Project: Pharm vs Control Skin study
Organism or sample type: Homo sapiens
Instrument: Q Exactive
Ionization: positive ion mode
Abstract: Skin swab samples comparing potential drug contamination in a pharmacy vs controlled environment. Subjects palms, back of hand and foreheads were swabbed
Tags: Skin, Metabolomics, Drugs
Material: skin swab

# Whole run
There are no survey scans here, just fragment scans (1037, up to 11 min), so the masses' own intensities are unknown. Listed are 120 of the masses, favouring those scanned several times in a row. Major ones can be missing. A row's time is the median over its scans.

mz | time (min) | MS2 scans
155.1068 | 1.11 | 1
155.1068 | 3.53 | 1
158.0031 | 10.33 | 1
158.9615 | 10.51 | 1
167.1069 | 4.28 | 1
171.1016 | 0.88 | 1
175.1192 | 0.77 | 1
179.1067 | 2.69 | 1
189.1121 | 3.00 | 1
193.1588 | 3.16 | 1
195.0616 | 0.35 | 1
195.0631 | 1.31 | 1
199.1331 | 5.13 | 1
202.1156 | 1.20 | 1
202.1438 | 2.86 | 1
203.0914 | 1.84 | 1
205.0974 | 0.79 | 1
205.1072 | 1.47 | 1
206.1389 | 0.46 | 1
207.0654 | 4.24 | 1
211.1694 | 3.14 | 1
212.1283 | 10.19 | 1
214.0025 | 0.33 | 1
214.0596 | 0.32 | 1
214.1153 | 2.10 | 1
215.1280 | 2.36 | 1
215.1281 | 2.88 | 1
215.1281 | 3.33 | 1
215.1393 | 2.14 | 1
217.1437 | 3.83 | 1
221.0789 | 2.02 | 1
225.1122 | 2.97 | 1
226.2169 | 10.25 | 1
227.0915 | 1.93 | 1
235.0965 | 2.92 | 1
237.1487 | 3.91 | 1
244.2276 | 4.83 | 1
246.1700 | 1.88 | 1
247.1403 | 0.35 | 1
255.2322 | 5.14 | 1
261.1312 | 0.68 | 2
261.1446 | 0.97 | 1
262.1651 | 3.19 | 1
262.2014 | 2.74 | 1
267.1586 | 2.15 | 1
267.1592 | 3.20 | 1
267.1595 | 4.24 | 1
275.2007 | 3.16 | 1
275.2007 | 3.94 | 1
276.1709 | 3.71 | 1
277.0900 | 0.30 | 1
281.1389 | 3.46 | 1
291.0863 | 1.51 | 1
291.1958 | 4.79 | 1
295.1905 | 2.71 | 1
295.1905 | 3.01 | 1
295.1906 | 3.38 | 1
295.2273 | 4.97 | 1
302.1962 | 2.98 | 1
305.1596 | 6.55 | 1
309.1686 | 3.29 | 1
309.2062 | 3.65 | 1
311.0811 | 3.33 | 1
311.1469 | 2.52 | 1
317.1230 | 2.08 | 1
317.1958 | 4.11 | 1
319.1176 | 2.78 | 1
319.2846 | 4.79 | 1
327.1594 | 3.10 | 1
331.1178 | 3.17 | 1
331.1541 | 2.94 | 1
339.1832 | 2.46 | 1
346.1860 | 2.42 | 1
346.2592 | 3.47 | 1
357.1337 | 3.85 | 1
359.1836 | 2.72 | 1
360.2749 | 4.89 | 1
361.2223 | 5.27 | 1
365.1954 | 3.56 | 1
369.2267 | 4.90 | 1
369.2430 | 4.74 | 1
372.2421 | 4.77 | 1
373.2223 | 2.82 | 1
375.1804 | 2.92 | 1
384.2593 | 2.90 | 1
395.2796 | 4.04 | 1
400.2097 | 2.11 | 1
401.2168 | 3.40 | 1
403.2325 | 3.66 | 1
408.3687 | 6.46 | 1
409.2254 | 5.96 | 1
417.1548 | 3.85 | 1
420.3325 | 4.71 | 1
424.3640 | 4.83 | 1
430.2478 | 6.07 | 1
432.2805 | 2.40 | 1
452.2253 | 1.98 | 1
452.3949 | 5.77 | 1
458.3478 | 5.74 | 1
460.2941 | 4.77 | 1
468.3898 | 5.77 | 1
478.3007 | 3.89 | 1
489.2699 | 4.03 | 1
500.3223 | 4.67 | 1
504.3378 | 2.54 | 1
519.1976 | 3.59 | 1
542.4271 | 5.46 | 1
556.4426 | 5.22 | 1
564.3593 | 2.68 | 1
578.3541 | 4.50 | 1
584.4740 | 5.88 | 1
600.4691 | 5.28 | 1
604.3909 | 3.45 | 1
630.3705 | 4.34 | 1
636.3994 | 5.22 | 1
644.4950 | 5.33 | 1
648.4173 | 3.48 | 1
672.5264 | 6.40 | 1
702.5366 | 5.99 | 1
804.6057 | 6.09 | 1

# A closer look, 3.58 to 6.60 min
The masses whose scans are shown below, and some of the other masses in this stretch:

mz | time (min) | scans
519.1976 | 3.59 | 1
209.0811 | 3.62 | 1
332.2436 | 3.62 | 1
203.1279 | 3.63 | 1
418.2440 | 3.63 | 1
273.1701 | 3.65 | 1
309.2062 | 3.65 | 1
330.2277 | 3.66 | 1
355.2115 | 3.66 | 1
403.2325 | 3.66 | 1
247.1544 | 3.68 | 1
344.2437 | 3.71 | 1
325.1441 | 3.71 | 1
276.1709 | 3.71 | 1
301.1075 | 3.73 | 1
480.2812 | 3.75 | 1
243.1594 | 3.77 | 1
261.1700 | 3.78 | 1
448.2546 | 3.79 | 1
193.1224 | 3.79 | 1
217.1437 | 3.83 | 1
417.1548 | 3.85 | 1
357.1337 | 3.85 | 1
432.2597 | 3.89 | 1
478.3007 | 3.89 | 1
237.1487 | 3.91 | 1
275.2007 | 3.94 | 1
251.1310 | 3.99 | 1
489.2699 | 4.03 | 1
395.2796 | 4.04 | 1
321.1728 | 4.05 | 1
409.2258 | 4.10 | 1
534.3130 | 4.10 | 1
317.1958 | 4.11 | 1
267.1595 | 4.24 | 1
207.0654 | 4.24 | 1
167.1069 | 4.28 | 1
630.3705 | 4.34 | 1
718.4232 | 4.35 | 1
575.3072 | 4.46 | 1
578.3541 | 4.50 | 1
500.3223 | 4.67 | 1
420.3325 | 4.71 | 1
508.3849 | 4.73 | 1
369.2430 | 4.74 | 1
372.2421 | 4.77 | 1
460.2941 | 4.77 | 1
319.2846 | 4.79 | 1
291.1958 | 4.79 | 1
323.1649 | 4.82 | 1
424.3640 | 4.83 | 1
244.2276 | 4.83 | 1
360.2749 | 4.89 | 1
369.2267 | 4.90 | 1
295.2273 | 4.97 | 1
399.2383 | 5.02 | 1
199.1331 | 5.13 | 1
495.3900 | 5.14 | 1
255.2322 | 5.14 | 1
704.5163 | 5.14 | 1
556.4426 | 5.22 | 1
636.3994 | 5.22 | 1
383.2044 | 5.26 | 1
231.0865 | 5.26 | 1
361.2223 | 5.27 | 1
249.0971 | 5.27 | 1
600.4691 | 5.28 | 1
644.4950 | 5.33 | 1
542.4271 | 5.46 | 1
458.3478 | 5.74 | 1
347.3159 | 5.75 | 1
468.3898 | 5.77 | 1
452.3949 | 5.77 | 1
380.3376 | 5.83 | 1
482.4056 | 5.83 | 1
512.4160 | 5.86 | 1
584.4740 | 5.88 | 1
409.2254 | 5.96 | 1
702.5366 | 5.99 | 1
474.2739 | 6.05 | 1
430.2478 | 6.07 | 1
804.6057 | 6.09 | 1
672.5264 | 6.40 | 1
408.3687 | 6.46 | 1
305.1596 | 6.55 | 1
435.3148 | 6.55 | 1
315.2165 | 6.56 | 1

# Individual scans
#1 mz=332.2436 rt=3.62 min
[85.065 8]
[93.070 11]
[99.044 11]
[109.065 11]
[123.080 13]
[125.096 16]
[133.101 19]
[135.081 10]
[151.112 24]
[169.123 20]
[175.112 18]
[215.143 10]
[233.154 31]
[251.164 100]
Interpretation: Assigned product ions: 251.164 C15H23O3+, 233.154 C15H21O2+, 175.112 C12H15O+, 169.123 C10H17O2+, 151.112 C10H15O+, 133.101 C10H13+. Ion C17H34NO5+, likely [M+NH4]+ of C17H30O5; structure open.

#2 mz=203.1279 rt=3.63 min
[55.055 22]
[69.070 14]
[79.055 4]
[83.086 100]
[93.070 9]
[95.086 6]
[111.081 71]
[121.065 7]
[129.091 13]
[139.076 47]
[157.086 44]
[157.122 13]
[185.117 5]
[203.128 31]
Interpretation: Mass differences fit CH2O2 to 157.122, C2H6O to 157.086. Peaks explained: 111.081 C7H11O+, 83.086 C6H11+. Tentatively 8-ethoxy-8-oxooctanoic acid, CCOC(=O)CCCCCCC(=O)O (C10H18O4, [M+H]+).
Possible structures for C10H18O4 [M+H]+ (probability): 8-ethoxy-8-oxooctanoic acid, CCOC(=O)CCCCCCC(=O)O, p=0.69; Sebacic acid, O=C(O)CCCCCCCCC(=O)O, p=0.04; none of these, p=0.27

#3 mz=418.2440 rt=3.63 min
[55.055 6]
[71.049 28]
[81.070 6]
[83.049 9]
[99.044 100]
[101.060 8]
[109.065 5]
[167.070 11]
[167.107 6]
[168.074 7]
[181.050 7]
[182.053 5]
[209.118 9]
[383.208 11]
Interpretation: Mass differences fit H2O + NH3 to 383.208. Ion C20H36NO8+, likely [M+NH4]+ of C20H32O8; structure open.

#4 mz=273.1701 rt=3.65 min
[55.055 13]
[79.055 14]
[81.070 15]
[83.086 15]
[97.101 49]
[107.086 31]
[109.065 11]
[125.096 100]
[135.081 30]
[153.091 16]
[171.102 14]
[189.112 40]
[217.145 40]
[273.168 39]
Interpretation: Ion C14H25O5+, likely [M+H]+ of C14H24O5; structure open.

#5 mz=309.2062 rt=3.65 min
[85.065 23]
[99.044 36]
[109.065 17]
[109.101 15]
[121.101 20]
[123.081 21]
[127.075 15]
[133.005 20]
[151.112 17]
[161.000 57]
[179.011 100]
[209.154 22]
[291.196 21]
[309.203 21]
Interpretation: Mass differences fit H2O to 291.196. Tentative composition C18H29O4+.

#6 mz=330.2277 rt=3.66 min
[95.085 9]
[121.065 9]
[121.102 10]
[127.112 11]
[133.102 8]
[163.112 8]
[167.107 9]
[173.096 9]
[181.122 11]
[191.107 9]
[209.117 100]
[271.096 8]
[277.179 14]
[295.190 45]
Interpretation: Mass differences fit H2O + NH3 to 295.190. Fragment formulas: 295.190 C17H27O4+, 277.179 C17H25O3+, 181.122 C11H17O2+, 127.112 C8H15O+. Ion C17H32NO5+, likely [M+NH4]+ of C17H28O5; structure open. Much of the strong signal is not assigned to this ion.

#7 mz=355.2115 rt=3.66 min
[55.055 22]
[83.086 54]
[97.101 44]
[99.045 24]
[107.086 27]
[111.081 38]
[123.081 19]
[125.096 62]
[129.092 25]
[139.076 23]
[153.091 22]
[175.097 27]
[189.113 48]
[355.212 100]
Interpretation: Tentative composition C19H31O6+.

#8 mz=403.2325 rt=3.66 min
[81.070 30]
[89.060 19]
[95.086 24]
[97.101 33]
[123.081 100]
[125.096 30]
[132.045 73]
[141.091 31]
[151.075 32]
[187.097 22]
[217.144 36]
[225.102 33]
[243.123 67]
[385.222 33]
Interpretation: Mass differences fit H2O to 385.222. Fragments with one fitting formula: 141.091 C8H13O2+, 125.096 C8H13O+, 123.081 C8H11O+, 97.101 C7H13+, 81.070 C6H9+.

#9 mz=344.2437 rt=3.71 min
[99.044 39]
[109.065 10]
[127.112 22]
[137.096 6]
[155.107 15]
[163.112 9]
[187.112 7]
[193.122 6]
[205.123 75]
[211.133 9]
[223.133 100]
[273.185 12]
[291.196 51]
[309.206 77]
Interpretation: Mass differences fit H2O + NH3 to 309.206. Fragments: 309.206 C18H29O4+, 291.196 C18H27O3+. Ion C18H34NO5+, likely [M+NH4]+ of C18H30O5; structure open.

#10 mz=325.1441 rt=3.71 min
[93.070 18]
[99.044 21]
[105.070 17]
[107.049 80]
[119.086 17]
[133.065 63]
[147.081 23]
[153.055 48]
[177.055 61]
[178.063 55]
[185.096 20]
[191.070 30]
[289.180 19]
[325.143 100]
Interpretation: Composition C20H21O4+; not identified further. This scan alone may not settle the call.

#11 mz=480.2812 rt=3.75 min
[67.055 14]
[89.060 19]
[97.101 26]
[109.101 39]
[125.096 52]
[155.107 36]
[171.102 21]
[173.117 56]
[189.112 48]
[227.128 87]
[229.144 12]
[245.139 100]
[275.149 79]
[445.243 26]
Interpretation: Tentative composition C22H42NO10+.

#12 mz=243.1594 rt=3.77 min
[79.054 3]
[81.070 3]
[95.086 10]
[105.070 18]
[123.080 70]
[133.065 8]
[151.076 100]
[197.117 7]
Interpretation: Ion C13H23O4+, likely [M+H]+ of C13H22O4; structure open. Much of the strong signal is not assigned to this ion.

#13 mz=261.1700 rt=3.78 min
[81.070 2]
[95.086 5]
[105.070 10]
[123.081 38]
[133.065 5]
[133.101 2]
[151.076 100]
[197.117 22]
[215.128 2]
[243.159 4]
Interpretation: Ion C13H25O5+, likely [M+H]+ of C13H24O5; structure open. Much of the strong signal is not assigned to this ion.

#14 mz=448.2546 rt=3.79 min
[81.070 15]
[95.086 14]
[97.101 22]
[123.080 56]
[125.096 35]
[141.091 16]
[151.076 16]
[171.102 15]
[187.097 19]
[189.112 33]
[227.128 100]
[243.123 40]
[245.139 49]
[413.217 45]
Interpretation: Mass differences fit H2O + NH3 to 413.217. Tentative composition C21H38NO9+.

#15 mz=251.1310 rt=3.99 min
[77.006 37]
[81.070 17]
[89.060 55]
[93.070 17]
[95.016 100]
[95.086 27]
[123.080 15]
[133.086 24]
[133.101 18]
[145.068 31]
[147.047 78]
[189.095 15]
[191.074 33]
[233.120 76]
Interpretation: Mass differences fit H2O to 233.120. Fragments with one fitting formula: 133.101 C10H13+, 133.086 C6H13O3+, 95.086 C7H11+, 93.070 C7H9+, 89.060 C4H9O2+. Tentative formulas, best first: C11H23O4S+, score 0.88. If right, neutral C11H22O4S, [M+H]+.

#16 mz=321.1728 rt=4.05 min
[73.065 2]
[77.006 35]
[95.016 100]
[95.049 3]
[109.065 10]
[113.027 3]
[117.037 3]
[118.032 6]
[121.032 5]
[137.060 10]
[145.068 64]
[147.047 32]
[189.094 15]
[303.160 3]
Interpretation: Fragments with one fitting formula: 109.065 C7H9O+. Tentative formulas, best first: C15H29O5S+, score 0.70. If right, neutral C15H28O5S, [M+H]+.

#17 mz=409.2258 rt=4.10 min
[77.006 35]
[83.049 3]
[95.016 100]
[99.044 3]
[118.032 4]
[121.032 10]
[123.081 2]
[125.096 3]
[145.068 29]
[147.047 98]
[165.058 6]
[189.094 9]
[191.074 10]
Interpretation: Tentative formulas, best first: C19H37O7S+, score 0.16.

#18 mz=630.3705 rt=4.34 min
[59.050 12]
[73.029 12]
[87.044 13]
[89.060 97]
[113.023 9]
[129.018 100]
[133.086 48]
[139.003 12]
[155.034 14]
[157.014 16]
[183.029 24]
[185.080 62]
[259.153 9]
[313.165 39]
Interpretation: Fragments with one fitting formula: 157.014 C6H5O5+, 155.034 C7H7O4+, 133.086 C6H13O3+, 129.018 C5H5O4+, 89.060 C4H9O2+.

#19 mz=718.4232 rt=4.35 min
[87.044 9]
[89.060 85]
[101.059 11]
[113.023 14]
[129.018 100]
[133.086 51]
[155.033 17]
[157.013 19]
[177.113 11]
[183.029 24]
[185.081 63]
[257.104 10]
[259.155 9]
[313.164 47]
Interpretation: Fragments with one fitting formula: 157.013 C6H5O5+, 133.086 C6H13O3+, 129.018 C5H5O4+, 113.023 C5H5O3+, 89.060 C4H9O2+.

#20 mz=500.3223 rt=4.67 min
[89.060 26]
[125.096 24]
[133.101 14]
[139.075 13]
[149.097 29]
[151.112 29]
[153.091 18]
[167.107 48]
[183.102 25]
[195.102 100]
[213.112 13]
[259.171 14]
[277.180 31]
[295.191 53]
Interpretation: Ion C26H46NO8+, likely [M+NH4]+ of C26H42O8; structure open. This scan alone may not settle the call.

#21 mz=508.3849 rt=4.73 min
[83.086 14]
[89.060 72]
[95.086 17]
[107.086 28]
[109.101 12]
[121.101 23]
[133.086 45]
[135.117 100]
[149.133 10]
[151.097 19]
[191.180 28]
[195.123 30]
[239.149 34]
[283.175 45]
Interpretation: Ion C26H54NO8+, likely [M+NH4]+ of C26H50O8; structure open.

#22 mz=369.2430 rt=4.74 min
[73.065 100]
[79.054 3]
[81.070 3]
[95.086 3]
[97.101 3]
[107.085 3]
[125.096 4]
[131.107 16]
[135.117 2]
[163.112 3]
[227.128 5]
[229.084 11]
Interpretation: Fragment formulas: 131.107 C7H15O2+, 125.096 C8H13O+, 73.065 C4H9O+. Tentative composition C24H33O3+.

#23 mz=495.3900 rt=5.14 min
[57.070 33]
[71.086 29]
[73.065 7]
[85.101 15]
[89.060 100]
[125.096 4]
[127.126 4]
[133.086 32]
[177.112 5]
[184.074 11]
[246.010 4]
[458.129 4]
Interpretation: [M+H]+ of C26H54O8; a weak lead is Dodecylheptaglycol, CCCCCCCCCCCCOCCOCCOCCOCCOCCOCCOCCO or something close to it.
Possible structures for C26H54O8 [M+H]+ (probability): Dodecylheptaglycol, CCCCCCCCCCCCOCCOCCOCCOCCOCCOCCOCCO, p=0.31; none of these, p=0.69

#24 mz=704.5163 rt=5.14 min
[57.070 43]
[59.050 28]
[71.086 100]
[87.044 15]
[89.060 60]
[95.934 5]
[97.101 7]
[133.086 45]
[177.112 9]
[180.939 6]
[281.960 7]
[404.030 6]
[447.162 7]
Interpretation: Ion C34H74NO13+, likely [M+NH4]+ of C34H70O13; structure open. Class: Organooxygen compounds.
Possible structures for C34H70O13 [M+NH4]+ (probability): CCCCCCCCOCC(C)OCC(C)OCCOCCOCCOCCOCCOCCOCCOCCOCCOCCO (in silico), p=0.21; none of these, p=0.79

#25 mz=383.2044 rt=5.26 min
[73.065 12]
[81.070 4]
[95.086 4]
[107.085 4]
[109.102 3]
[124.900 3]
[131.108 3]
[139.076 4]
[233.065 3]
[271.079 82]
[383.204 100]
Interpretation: Tentatively Tributyl citrate, CCCCOC(=O)CC(O)(CC(=O)OCCCC)C(=O)OCCCC (C18H32O7, [M+Na]+).
Possible structures for C18H32O7 [M+Na]+ (probability): Tributyl citrate, CCCCOC(=O)CC(O)(CC(=O)OCCCC)C(=O)OCCCC, p=0.66; none of these, p=0.34

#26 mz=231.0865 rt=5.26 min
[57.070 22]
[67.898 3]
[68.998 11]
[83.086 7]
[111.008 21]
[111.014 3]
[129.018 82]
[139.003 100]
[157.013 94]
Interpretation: Composition C10H15O6+; not identified further.

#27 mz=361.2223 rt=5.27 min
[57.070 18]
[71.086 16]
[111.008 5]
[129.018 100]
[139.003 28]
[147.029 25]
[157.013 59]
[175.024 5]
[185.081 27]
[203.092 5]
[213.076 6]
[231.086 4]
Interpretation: Appears at about the same time as scan 25, and together they fit one molecule, C18H32O7, as [M+Na]+ there and [M+H]+ here. Fragment formulas: 185.081 C9H13O4+, 157.013 C6H5O5+, 147.029 C5H7O5+, 129.018 C5H5O4+. [M+H]+ of C18H32O7, probably Tributyl citrate, CCCCOC(=O)CC(O)(CC(=O)OCCCC)C(=O)OCCCC.
Possible structures for C18H32O7 [M+H]+ (probability): Tributyl citrate, CCCCOC(=O)CC(O)(CC(=O)OCCCC)C(=O)OCCCC, p=0.79; tris(2-methylpropyl) 2-hydroxypropane-1,2,3-tricarboxylate, CC(C)COC(=O)CC(O)(CC(=O)OCC(C)C)C(=O)OCC(C)C, p=0.05; none of these, p=0.16

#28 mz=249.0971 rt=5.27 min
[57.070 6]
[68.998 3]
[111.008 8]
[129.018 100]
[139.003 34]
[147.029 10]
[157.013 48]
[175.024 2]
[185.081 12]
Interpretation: Mass differences fit CH2O2 + H2O to 185.081. [M+H]+ of C10H16O7; a weak lead is 2-(2-butoxy-2-oxoethyl)-2-hydroxybutanedioic acid, CCCCOC(=O)CC(O)(CC(=O)O)C(=O)O or something close to it.
Possible structures for C10H16O7 [M+H]+ (probability): 2-(2-butoxy-2-oxoethyl)-2-hydroxybutanedioic acid, CCCCOC(=O)CC(O)(CC(=O)O)C(=O)O, p=0.28; none of these, p=0.72

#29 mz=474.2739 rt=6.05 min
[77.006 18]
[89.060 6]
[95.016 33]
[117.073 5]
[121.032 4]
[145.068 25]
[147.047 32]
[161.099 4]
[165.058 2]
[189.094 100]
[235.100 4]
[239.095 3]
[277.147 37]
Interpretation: Fragments with one fitting formula: 89.060 C4H9O2+. Tentative formulas, best first: C20H44NO9S+, score 0.42.

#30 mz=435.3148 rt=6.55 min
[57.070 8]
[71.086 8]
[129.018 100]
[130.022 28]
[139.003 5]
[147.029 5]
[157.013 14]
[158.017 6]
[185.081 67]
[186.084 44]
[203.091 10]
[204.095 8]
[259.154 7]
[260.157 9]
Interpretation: Fragments with one fitting formula: 157.013 C6H5O5+, 147.029 C5H7O5+, 129.018 C5H5O4+, 71.086 C5H11+, 57.070 C4H9+.

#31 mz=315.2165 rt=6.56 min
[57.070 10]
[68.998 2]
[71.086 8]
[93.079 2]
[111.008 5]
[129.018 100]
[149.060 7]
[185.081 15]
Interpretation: Ion C17H31O5+, likely [M+H]+ of C17H30O5; structure open.

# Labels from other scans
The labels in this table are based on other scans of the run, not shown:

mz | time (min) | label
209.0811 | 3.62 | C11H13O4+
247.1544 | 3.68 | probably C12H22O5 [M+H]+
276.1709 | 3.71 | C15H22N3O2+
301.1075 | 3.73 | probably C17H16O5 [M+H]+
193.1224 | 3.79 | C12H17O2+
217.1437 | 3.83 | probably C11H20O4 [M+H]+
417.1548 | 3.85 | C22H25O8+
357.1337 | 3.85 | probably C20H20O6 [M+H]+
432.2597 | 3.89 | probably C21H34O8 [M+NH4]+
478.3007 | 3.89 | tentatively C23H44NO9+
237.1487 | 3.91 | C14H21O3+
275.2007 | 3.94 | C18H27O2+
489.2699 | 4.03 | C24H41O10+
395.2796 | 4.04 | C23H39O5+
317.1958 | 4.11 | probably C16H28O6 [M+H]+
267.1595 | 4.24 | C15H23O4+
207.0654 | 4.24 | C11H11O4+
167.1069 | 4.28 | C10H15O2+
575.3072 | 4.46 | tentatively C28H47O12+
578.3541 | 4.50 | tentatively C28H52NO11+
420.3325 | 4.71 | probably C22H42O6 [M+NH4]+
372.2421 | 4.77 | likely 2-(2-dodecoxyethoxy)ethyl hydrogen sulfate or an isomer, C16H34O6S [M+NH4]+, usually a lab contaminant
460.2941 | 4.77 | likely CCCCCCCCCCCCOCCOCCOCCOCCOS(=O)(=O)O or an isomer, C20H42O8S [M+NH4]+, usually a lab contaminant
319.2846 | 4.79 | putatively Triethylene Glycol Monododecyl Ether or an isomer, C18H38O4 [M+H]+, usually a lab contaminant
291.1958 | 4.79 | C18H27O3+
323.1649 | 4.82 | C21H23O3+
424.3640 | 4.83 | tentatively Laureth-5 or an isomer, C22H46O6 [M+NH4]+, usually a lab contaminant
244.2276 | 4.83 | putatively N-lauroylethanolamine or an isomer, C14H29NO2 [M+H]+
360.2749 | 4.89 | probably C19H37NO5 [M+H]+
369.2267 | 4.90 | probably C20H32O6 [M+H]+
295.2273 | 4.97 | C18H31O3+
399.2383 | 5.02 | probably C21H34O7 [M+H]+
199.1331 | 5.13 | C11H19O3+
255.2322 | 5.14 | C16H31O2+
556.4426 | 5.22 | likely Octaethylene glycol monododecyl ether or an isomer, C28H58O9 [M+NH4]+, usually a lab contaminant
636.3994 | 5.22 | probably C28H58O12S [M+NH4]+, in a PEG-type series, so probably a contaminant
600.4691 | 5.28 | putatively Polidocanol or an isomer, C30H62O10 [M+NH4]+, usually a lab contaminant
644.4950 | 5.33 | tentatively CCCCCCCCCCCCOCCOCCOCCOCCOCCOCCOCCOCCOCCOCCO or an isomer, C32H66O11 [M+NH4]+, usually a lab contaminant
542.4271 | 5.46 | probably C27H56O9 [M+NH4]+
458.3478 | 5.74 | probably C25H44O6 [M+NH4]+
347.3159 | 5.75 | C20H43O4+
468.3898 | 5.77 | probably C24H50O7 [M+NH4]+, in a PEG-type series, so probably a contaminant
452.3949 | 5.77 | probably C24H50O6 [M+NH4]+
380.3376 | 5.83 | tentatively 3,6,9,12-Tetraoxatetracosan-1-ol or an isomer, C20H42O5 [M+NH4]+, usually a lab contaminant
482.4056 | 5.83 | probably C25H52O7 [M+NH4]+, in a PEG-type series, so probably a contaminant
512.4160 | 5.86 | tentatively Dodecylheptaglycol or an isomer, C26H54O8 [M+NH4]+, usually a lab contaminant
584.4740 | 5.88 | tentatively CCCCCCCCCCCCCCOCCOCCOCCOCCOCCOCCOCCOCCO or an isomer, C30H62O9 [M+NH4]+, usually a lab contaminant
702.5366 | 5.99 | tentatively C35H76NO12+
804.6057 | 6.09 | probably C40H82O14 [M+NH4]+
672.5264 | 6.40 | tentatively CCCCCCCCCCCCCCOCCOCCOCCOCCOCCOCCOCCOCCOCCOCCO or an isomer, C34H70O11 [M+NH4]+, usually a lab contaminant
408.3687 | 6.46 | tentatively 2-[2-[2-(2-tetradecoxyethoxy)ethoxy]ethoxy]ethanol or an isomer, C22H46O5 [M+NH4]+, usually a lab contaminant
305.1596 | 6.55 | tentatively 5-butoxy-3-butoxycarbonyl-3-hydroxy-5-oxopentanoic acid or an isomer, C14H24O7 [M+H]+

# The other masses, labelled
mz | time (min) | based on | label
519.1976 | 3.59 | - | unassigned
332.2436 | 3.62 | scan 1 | probably C17H30O5 [M+NH4]+
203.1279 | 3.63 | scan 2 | tentatively 8-ethoxy-8-oxooctanoic acid, C10H18O4 [M+H]+
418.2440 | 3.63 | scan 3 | probably C20H32O8 [M+NH4]+
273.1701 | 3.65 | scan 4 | probably C14H24O5 [M+H]+
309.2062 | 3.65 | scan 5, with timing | probably [M+H-H2O]+ of the molecule that gives 344.2437 (C18H30O5)
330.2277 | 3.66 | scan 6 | probably C17H28O5 [M+NH4]+ (the spectrum may be mixed)
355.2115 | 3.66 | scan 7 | tentatively C19H31O6+
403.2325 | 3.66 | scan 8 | unassigned
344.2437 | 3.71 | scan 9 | probably C18H30O5 [M+NH4]+
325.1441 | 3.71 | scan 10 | probably C20H21O4+
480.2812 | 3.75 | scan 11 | tentatively C22H42NO10+
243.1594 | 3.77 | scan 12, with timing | probably [M+H-H2O]+ of the molecule that gives 261.1700 (C13H24O5)
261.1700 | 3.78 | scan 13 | probably C13H24O5 [M+H]+ (the spectrum may be mixed)
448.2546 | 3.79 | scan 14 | tentatively C21H38NO9+
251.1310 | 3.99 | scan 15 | unassigned
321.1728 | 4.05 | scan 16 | unassigned
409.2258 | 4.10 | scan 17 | unassigned
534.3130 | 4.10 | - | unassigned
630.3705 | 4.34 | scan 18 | unassigned
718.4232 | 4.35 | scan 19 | unassigned
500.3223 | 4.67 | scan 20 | probably C26H42O8 [M+NH4]+
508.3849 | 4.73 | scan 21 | probably C26H50O8 [M+NH4]+
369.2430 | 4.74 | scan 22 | tentatively C24H33O3+
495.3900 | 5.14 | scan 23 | tentatively Dodecylheptaglycol or an isomer, C26H54O8 [M+H]+, usually a lab contaminant
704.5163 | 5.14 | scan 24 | probably C34H70O13 [M+NH4]+
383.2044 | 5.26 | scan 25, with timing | probably [M+Na]+ of the molecule that gives 361.2223 (likely Tributyl citrate), usually a lab contaminant
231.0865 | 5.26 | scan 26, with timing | probably [M+H-H2O]+ of the molecule that gives 249.0971 (C10H16O7)
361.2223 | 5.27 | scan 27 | likely Tributyl citrate, C18H32O7 [M+H]+, usually a lab contaminant
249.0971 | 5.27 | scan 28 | tentatively 2-(2-butoxy-2-oxoethyl)-2-hydroxybutanedioic acid or an isomer, C10H16O7 [M+H]+
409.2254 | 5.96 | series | likely an ethoxylated polymer, in a series with steps of C2H4O
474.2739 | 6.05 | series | likely an ethoxylated polymer, in a series with steps of C2H4O
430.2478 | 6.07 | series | likely an ethoxylated polymer, in a series with steps of C2H4O
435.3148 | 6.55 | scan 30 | unassigned
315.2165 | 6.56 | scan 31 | probably C17H30O5 [M+H]+

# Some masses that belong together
- At 3.71 min, 2 masses probably come from one molecule, C18H30O5: 344.2437 [M+NH4]+ and 309.2062 [M+H-H2O]+.
- At 3.78 min, 2 masses probably come from one molecule, C13H24O5: 261.1700 [M+H]+ and 243.1594 [M+H-H2O]+.
- At 5.27 min, 2 masses probably come from one molecule, likely Tributyl citrate (C18H32O7), usually a lab contaminant: 361.2223 [M+H]+ and 383.2044 [M+Na]+.
- At 5.27 min, 2 masses probably come from one molecule, tentatively 2-(2-butoxy-2-oxoethyl)-2-hydroxybutanedioic acid or an isomer (C10H16O7): 249.0971 [M+H]+ and 231.0865 [M+H-H2O]+.